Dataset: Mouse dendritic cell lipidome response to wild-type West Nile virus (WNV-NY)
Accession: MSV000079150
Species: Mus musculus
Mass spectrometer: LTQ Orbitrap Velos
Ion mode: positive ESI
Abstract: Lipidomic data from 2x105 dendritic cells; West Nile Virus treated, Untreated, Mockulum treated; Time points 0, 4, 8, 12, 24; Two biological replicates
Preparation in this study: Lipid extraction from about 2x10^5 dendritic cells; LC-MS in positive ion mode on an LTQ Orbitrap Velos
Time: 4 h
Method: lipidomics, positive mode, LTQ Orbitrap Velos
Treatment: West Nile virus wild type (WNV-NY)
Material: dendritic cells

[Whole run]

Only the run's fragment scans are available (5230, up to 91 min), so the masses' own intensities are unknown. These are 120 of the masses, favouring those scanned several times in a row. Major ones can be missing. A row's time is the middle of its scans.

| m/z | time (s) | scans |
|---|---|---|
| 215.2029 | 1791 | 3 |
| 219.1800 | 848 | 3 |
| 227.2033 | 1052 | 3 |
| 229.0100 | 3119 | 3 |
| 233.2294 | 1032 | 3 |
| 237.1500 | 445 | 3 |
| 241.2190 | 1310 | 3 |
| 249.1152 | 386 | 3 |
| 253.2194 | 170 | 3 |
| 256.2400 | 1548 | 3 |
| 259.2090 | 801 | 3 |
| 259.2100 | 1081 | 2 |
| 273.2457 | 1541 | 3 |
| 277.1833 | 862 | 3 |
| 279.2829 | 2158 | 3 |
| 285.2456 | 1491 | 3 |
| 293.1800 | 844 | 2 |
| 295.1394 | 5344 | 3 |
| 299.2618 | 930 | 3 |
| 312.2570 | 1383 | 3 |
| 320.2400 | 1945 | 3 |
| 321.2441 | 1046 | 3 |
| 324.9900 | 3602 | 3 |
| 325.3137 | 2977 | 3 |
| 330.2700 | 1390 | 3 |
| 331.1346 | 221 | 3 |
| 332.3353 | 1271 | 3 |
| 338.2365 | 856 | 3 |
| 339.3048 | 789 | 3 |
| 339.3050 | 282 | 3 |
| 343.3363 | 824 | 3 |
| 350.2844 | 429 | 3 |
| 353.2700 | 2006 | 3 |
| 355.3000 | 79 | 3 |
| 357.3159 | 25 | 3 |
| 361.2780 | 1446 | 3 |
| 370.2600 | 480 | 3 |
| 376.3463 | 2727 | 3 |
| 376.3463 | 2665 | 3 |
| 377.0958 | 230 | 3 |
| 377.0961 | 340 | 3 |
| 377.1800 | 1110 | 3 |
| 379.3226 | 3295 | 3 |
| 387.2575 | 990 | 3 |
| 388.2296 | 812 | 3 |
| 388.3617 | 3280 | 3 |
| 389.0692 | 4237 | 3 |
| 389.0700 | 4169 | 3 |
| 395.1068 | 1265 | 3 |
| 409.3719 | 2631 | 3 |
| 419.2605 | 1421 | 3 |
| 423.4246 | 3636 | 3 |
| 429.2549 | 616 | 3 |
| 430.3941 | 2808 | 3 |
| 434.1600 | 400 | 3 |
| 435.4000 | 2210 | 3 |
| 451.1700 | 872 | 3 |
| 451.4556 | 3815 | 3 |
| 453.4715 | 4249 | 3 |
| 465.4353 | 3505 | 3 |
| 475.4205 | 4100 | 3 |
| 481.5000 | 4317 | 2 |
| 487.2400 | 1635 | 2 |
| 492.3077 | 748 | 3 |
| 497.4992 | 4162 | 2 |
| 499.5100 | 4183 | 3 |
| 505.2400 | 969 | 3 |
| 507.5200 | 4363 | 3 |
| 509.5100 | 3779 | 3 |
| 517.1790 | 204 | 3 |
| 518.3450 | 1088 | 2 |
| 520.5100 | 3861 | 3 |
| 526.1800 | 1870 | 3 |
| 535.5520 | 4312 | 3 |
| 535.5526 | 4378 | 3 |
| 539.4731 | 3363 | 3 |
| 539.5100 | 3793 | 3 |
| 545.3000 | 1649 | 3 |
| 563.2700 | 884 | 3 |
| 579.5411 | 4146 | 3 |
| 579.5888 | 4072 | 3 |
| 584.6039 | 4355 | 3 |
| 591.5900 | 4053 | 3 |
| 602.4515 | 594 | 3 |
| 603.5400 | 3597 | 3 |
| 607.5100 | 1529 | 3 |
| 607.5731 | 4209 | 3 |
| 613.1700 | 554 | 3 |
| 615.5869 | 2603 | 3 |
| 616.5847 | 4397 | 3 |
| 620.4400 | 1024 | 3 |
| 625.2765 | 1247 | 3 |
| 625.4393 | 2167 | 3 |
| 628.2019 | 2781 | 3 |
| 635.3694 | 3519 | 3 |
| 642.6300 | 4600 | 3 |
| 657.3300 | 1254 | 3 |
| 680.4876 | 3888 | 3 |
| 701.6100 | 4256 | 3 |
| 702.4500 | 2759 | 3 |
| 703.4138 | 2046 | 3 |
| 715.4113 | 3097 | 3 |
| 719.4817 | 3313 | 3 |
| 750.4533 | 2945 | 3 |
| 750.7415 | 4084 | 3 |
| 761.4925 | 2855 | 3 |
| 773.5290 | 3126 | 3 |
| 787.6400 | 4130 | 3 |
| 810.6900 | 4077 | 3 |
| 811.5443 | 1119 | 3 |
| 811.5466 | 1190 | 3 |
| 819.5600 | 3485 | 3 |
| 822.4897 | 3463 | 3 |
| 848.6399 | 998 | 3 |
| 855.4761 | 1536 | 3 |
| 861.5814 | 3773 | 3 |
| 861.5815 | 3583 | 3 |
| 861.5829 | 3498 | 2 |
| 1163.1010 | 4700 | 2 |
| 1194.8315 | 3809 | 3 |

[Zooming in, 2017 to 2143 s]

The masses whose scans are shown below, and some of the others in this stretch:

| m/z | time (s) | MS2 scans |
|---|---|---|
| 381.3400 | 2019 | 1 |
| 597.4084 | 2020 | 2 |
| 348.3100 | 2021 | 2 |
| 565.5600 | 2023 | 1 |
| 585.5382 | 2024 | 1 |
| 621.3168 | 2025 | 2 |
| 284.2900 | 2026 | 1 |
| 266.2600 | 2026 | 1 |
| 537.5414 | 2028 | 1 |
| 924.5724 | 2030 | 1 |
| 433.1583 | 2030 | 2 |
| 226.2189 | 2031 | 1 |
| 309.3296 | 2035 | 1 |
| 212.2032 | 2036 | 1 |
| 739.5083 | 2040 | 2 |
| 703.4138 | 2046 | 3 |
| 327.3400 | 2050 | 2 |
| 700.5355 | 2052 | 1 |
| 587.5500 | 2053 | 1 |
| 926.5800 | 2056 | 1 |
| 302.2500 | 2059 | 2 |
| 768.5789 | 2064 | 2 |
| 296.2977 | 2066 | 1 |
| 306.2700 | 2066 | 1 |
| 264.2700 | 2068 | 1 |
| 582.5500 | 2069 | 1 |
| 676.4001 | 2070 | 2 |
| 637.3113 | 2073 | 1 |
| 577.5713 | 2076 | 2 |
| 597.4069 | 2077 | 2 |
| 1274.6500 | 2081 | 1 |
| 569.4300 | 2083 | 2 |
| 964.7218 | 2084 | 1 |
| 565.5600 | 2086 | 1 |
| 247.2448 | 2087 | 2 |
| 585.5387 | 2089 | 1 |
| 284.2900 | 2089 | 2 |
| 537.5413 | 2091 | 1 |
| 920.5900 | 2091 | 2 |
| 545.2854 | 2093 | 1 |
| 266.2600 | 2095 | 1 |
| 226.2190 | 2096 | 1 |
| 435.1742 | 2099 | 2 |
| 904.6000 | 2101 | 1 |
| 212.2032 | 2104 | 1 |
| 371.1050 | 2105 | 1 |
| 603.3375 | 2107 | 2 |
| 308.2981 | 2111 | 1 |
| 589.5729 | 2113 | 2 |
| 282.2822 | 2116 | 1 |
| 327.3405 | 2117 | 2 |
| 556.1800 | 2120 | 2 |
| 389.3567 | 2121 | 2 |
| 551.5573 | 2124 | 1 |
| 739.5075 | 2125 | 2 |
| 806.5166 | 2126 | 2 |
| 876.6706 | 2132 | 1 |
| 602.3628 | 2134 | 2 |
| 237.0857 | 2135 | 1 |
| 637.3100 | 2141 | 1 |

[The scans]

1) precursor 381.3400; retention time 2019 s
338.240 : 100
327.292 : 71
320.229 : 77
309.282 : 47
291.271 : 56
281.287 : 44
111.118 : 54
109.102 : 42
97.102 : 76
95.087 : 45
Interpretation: Composition C24H45O3+; not identified further. Estimated probability 0.98.
Peak assignments:
- m/z 95.087 C7H11+
- m/z 97.102 C7H13+
- m/z 109.102 C8H13+
- m/z 111.118 C8H15+
- m/z 281.287 C19H37O+
- m/z 291.271 C20H35O+ loss of C4H10O2
- m/z 309.282 C20H37O2+ loss of C4H8O
- m/z 327.292 C20H39O3+ loss of C4H6

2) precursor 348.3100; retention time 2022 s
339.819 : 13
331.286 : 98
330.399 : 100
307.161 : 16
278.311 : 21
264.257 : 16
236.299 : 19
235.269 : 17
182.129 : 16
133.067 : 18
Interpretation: Losses from the precursor: NH3 to 331.286. No confident formula. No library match.

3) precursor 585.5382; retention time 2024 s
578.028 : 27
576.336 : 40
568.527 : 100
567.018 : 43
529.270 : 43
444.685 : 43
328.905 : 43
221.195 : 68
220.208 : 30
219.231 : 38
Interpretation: Ion formula probably C36H70N2NaO2+. This ion alone may not settle the call. Much of the strong signal is not assigned to this ion.

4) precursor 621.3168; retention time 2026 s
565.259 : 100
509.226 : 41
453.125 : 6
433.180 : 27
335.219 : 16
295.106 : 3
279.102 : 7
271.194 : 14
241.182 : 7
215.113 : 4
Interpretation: Ion C33H51O7P2+, likely [M+H]+ of C33H50O7P2; structure open. Estimated probability 0.89. Class: Benzene and substituted derivatives. A better scan would help confirm this.
Peak assignments:
- m/z 241.182 C14H25O3+
- m/z 271.194 C15H27O4+
- m/z 453.125 C21H27O7P2+
- m/z 509.226 C26H39O6P2+
- m/z 565.259 C29H43O7P2+ loss of C4H8
Ranked candidates for C33H50O7P2 [M+H]+:
- CC(C)(C)c1ccc(OP2OCC3(CO2)COP(=O)(Oc2ccc(C(C)(C)C)cc2C(C)(C)C)OC3)c(C(C)(C)C)c1, p=0.29
- CC(C)(C)c1ccc(OP2(=O)OCC3(CO2)COP(=O)(c2ccc(C(C)(C)C)cc2C(C)(C)C)OC3)c(C(C)(C)C)c1 (in silico), p=0.03
- none of these, p=0.68

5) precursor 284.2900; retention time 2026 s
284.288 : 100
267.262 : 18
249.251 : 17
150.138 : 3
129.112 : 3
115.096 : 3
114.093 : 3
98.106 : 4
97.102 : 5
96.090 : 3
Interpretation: Losses from the precursor: H2O + NH3 to 249.251. No confident formula. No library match.

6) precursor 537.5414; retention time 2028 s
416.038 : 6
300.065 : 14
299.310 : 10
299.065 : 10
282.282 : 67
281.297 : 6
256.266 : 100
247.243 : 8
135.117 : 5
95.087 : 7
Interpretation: Ranked ion formulas (unconfirmed): C34H69N2O2+ 0.17. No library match.

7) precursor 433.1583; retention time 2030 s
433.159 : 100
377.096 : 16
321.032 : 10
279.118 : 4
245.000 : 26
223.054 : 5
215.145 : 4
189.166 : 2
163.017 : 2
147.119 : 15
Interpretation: Losses from the precursor: C4H8 to 377.096. Ranked ion formulas (unconfirmed): C20H25N4O5S+ 0.14. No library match.

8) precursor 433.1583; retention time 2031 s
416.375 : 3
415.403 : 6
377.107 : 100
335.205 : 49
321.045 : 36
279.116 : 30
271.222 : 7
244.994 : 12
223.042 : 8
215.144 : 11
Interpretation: Ranked ion formulas (unconfirmed): C22H27Cl2N4O+ 0.13. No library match.

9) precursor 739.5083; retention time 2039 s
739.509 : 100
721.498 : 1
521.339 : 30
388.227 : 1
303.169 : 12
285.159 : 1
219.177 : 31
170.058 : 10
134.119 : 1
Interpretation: Ranked ion formulas (unconfirmed): C40H72N2O8P+ 0.23. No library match.

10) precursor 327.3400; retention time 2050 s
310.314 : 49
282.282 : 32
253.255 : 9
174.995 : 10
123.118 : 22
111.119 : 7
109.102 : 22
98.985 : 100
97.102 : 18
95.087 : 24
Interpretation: Ion C20H43N2O+, likely [M+H]+ of C20H42N2O; structure open. A better scan would help confirm this. Estimated probability 0.85.
Peak assignments:
- m/z 95.087 C7H11+
- m/z 97.102 C7H13+
- m/z 109.102 C8H13+
- m/z 111.119 C8H15+
- m/z 123.118 C9H15+
- m/z 253.255 C17H33O+ loss of C3H10N2
- m/z 282.282 C18H36NO+ loss of C2H7N
- m/z 310.314 C20H40NO+ loss of NH3
Ranked candidates for C20H42N2O [M+H]+:
- N-(2-aminoethyl)octadecanamide, CCCCCCCCCCCCCCCCCC(=O)NCCN, p=0.14
- CCCCCCCCCCCCCCCCC(=O)NCCCN (in silico), p=0.04
- none of these, p=0.82

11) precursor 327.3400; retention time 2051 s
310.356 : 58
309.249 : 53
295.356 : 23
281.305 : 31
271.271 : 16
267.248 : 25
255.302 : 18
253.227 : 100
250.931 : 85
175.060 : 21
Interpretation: Ion formula probably C20H43N2O+. A better scan would help confirm this. Much of the strong signal is not assigned to this ion.

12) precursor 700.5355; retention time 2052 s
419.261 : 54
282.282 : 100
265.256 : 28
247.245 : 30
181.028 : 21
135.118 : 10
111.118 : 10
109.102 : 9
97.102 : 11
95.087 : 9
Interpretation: Small ions: 111.118 C8H15+, 97.102 C7H13+. Ranked ion formulas (unconfirmed): C39H75NO7P+ 0.18; C46H70NO4+ 0.09. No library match.

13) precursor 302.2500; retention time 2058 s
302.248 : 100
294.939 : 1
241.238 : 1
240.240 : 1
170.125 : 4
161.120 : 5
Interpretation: Ion formula probably C18H33NNaO+. This ion alone may not settle the call.

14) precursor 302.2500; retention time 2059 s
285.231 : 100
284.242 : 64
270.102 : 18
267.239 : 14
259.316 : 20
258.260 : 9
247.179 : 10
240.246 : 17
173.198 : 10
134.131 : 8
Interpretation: Ion formula probably C18H33NNaO+. This ion alone may not settle the call.

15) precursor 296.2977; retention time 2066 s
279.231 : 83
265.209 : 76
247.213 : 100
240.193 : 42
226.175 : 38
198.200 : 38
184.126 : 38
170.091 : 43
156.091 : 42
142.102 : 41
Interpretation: No confident formula. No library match.

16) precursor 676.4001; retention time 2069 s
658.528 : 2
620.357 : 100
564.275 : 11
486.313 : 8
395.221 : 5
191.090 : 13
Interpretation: Ranked ion formulas (unconfirmed): C37H59NO8P+ 0.09. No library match.

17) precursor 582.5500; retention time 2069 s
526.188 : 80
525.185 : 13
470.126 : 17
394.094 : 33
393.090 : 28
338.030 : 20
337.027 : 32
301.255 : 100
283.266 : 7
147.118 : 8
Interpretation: Ion formula probably C36H72NO4+. Much of the strong signal is not assigned to this ion.

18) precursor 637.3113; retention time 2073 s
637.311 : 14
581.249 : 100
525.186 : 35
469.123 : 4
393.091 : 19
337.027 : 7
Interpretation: Losses from the precursor: C4H8 to 581.249. Ranked ion formulas (unconfirmed): C29H49O15+ 0.42. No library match.

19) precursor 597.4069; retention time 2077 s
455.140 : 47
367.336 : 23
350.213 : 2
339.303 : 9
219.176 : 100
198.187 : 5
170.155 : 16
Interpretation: Tentatively Cn1c(=O)n(Cc2cc(C(C)(C)C)c(O)c(C(C)(C)C)c2)c(=O)n(Cc2cc(C(C)(C)C)c(O)c(C(C)(C)C)c2)c1=O (C34H49N3O5, [M+NH4]+). This ion alone may not settle the call. Estimated probability 0.65.
Peak assignments:
- m/z 170.155 C10H20NO+
- m/z 198.187 C12H24NO+
- m/z 219.176 C15H23O+
- m/z 339.303 C20H39N2O2+

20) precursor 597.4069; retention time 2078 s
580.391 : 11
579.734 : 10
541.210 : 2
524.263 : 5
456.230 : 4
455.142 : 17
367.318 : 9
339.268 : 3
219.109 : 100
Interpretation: Tentatively Cn1c(=O)n(Cc2cc(C(C)(C)C)c(O)c(C(C)(C)C)c2)c(=O)n(Cc2cc(C(C)(C)C)c(O)c(C(C)(C)C)c2)c1=O (C34H49N3O5, [M+NH4]+). This ion alone may not settle the call. Estimated probability 0.63.
Peak assignments:
- m/z 219.109 C7H15N4O4+
- m/z 367.318 C25H39N2+

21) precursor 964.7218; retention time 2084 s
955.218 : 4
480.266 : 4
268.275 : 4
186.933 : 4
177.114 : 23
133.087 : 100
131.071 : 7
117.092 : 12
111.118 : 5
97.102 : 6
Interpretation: Tentatively CCCCCCCCCCCCCCCCOCCOCCOCCOCCOCCOCCOCCOCCOCCOCCOCCOCCOCCOCCOCCOCCO or a related isomer (C48H98O17, [M+NH4]+). Estimated probability 0.51. Class: Organooxygen compounds.
Peak assignments:
- m/z 97.102 C7H13+
- m/z 111.118 C8H15+
- m/z 117.092 C6H13O2+
- m/z 131.071 C6H11O3+
- m/z 133.087 C6H13O3+
- m/z 177.114 C8H17O4+
- m/z 480.266 C25H38NO8+
Ranked candidates for C48H98O17 [M+NH4]+:
- CCCCCCCCCCCCCCCCOCCOCCOCCOCCOCCOCCOCCOCCOCCOCCOCCOCCOCCOCCOCCOCCO, p=0.28
- none of these, p=0.72

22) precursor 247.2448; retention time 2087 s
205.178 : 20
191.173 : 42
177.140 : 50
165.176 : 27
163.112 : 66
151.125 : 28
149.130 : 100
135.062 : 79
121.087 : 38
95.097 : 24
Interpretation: Composition C18H31+; not identified further. A better scan would help confirm this. Much of the strong signal is not assigned to this ion.

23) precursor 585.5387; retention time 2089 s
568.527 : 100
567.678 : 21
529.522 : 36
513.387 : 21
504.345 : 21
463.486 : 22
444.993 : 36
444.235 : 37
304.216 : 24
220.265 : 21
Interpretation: Ion formula probably C36H70N2NaO2+. This ion alone may not settle the call.

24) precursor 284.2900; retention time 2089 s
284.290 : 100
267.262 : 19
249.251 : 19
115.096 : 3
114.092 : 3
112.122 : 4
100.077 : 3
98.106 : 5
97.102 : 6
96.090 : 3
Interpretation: Losses from the precursor: H2O + NH3 to 249.251. No confident formula. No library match.

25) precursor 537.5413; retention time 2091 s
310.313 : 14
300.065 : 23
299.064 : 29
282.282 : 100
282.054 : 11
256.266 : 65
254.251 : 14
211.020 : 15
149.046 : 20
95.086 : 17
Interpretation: Ion formula probably C34H69N2O2+. Estimated probability 0.61.
Peak assignments:
- m/z 95.086 C7H11+
- m/z 254.251 C16H32NO+
- m/z 256.266 C16H34NO+
- m/z 282.282 C18H36NO+
- m/z 310.313 C20H40NO+
Ranked candidates for C34H68N2O2 [M+H]+:
- N-[1-(hexadecanoylamino)ethyl]hexadecanamide, CCCCCCCCCCCCCCCC(=O)NC(C)NC(=O)CCCCCCCCCCCCCCC, p=0.25
- none of these, p=0.75

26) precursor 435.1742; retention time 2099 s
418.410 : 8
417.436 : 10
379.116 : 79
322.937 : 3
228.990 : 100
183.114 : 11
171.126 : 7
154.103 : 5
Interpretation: Composition C19H33O7P2+; not identified further. A better scan would help confirm this.

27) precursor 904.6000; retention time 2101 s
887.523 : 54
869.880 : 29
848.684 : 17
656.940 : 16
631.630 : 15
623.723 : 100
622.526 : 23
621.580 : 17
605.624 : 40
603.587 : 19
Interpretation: Ion formula probably C47H87NO13P+. Much of the strong signal is not assigned to this ion.

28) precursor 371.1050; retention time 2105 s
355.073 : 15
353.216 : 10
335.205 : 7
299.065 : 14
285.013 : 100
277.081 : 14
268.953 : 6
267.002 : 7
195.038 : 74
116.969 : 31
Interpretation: Likely siloxane background ion. A better scan would help confirm this. Estimated probability 0.93.

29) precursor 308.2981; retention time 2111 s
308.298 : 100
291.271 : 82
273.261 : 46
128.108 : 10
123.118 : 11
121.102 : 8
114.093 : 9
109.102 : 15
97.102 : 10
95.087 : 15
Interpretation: Likely the lipid FA 20:2 amide (C20H37NO, [M+H]+). Estimated probability 0.88.
Peak assignments:
- m/z 95.087 C7H11+
- m/z 97.102 C7H13+
- m/z 109.102 C8H13+
- m/z 114.093 C6H12NO+
- m/z 121.102 C9H13+
- m/z 123.118 C9H15+
- m/z 128.108 C7H14NO+
- m/z 273.261 C20H33+ loss of H2O + NH3
- m/z 291.271 C20H35O+ loss of NH3
- m/z 308.298 C20H38NO+ precursor

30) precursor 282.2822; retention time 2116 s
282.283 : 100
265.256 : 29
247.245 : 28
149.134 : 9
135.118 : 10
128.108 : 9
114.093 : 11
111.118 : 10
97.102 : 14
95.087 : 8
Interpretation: Tentatively the lipid FA 18:1 amide (C18H35NO, [M+H]+). Estimated probability 0.53.
Peak assignments:
- m/z 95.087 C7H11+
- m/z 97.102 C7H13+
- m/z 111.118 C8H15+
- m/z 114.093 C6H12NO+
- m/z 128.108 C7H14NO+
- m/z 135.118 C10H15+
- m/z 149.134 C11H17+
- m/z 247.245 C18H31+ loss of H2O + NH3
- m/z 265.256 C18H33O+ loss of NH3
- m/z 282.283 C18H36NO+ precursor

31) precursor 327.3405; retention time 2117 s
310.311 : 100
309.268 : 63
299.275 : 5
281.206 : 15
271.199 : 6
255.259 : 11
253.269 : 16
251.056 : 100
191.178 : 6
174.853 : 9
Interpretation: Composition C20H43N2O+; not identified further. A better scan would help confirm this. Much of the strong signal is not assigned to this ion.

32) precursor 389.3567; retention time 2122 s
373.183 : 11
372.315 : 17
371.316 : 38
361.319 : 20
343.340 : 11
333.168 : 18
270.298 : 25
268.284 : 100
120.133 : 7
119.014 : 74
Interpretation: Composition C25H45N2O+; not identified further. A better scan would help confirm this.

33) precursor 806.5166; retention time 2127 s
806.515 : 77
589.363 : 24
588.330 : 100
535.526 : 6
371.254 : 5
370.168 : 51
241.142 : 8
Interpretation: Ion C48H69N3NaO6+, likely [M+Na]+ of C48H69N3O6; structure open. A better scan would help confirm this. Estimated probability 0.75.

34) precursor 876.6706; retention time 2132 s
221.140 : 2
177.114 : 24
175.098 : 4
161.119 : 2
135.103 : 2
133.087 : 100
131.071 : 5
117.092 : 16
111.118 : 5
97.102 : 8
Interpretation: Tentatively CCCCCCCCCCCCCCCCOCCOCCOCCOCCOCCOCCOCCOCCOCCOCCOCCOCCOCCOCCO or a related isomer (C44H90O15, [M+NH4]+). Estimated probability 0.51. Class: Organooxygen compounds.
Peak assignments:
- m/z 97.102 C7H13+
- m/z 111.118 C8H15+
- m/z 117.092 C6H13O2+
- m/z 131.071 C6H11O3+
- m/z 133.087 C6H13O3+
- m/z 177.114 C8H17O4+
Ranked candidates for C44H90O15 [M+NH4]+:
- CCCCCCCCCCCCCCCCOCCOCCOCCOCCOCCOCCOCCOCCOCCOCCOCCOCCOCCOCCO, p=0.40
- none of these, p=0.60

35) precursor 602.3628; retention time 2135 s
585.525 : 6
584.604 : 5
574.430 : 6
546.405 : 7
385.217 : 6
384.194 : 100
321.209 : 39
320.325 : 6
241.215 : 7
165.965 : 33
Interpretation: Likely Cn1c(=O)n(Cc2cc(C(C)(C)C)c(O)c(C(C)(C)C)c2)c(=O)n(Cc2cc(C(C)(C)C)c(O)c(C(C)(C)C)c2)c1=O (C34H49N3O5, [M+Na]+). Estimated probability 0.73. Class: Benzene and substituted derivatives. A better scan would help confirm this.
Ranked candidates for C34H49N3O5 [M+Na]+:
- Cn1c(=O)n(Cc2cc(C(C)(C)C)c(O)c(C(C)(C)C)c2)c(=O)n(Cc2cc(C(C)(C)C)c(O)c(C(C)(C)C)c2)c1=O, p=0.73
- none of these, p=0.27

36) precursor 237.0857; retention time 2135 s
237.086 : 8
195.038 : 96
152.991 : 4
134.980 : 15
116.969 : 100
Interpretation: Likely calcium adduct ion: CaC8H21O3S+. Estimated probability 0.93.

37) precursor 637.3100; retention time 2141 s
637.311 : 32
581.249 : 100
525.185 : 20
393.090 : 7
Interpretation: Losses from the precursor: C4H8 to 581.249. Ranked ion formulas (unconfirmed): C29H49O15+ 0.38. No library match.

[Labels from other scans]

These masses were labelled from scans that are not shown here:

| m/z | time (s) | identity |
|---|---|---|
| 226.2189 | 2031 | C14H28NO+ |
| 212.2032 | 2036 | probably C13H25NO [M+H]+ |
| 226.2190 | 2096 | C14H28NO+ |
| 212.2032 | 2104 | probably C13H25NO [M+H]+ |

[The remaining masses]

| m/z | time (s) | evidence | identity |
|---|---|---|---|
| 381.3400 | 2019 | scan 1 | C24H45O3+ |
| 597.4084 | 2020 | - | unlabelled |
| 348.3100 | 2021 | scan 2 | unlabelled |
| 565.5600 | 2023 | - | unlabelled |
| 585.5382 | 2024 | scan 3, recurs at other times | tentatively C36H70N2NaO2+ (the spectrum may be mixed) (perhaps background, or a peak's tail) |
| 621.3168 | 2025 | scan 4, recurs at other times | probably C33H50O7P2 [M+H]+ (perhaps background, or a peak's tail) |
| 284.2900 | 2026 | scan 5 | unlabelled |
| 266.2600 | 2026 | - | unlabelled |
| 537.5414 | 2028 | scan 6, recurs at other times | unlabelled (perhaps background, or a peak's tail) |
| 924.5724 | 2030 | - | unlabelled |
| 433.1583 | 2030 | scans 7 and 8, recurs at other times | unlabelled (perhaps background, or a peak's tail) |
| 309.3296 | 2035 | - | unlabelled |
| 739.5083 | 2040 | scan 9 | unlabelled |
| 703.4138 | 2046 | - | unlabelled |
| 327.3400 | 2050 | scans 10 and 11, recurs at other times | probably C20H42N2O [M+H]+ (perhaps background, or a peak's tail) |
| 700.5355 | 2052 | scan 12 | unlabelled |
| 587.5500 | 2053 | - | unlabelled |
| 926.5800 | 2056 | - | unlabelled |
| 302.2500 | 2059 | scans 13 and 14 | tentatively C18H33NNaO+ |
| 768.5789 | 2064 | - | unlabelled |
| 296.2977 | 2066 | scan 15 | unlabelled |
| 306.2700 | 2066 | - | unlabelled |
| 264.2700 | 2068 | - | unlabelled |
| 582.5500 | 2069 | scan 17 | tentatively C36H72NO4+ (the spectrum may be mixed) |
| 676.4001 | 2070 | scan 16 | unlabelled |
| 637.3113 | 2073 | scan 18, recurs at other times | unlabelled (perhaps background, or a peak's tail) |
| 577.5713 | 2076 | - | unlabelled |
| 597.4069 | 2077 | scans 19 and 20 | tentatively Cn1c(=O)n(Cc2cc(C(C)(C)C)c(O)c(C(C)(C)C)c2)c(=O)n(Cc2cc(C(C)(C)C)c(O)c(C(C)(C)C)c2)c1=O, C34H49N3O5 [M+NH4]+, usually a lab contaminant |
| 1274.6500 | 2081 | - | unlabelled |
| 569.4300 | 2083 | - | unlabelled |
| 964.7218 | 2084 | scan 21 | tentatively CCCCCCCCCCCCCCCCOCCOCCOCCOCCOCCOCCOCCOCCOCCOCCOCCOCCOCCOCCOCCOCCO or an isomer, C48H98O17 [M+NH4]+, usually a lab contaminant |
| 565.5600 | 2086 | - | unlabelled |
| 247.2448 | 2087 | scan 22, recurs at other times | probably C18H31+ (the spectrum may be mixed) (perhaps background, or a peak's tail) |
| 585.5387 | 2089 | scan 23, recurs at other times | tentatively C36H70N2NaO2+ (perhaps background, or a peak's tail) |
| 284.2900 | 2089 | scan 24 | unlabelled |
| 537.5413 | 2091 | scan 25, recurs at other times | tentatively C34H69N2O2+ (perhaps background, or a peak's tail) |
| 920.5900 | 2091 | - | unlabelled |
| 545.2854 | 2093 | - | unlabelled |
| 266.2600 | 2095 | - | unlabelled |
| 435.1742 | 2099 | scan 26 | probably C19H33O7P2+ |
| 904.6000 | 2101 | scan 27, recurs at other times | tentatively C47H87NO13P+ (the spectrum may be mixed) (perhaps background, or a peak's tail) |
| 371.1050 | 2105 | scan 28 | probably a siloxane background ion |
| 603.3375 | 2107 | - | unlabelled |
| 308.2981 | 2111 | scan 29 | likely FA 20:2 amide, C20H37NO [M+H]+ |
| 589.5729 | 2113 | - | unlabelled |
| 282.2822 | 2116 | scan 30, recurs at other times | tentatively FA 18:1 amide, C18H35NO [M+H]+, usually a lab contaminant (perhaps background, or a peak's tail) |
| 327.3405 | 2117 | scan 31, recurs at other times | probably C20H43N2O+ (the spectrum may be mixed) (perhaps background, or a peak's tail) |
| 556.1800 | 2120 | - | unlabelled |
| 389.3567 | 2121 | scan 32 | probably C25H45N2O+ |
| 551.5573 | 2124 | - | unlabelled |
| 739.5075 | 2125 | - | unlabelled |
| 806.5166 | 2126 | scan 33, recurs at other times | probably C48H69N3O6 [M+Na]+ (perhaps background, or a peak's tail) |
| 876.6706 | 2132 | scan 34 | tentatively CCCCCCCCCCCCCCCCOCCOCCOCCOCCOCCOCCOCCOCCOCCOCCOCCOCCOCCOCCO or an isomer, C44H90O15 [M+NH4]+, usually a lab contaminant |
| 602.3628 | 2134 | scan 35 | likely Cn1c(=O)n(Cc2cc(C(C)(C)C)c(O)c(C(C)(C)C)c2)c(=O)n(Cc2cc(C(C)(C)C)c(O)c(C(C)(C)C)c2)c1=O, C34H49N3O5 [M+Na]+, usually a lab contaminant |
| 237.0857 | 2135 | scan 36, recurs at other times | probably a calcium adduct ion (perhaps background, or a peak's tail) |
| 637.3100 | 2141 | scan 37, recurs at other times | unlabelled (perhaps background, or a peak's tail) |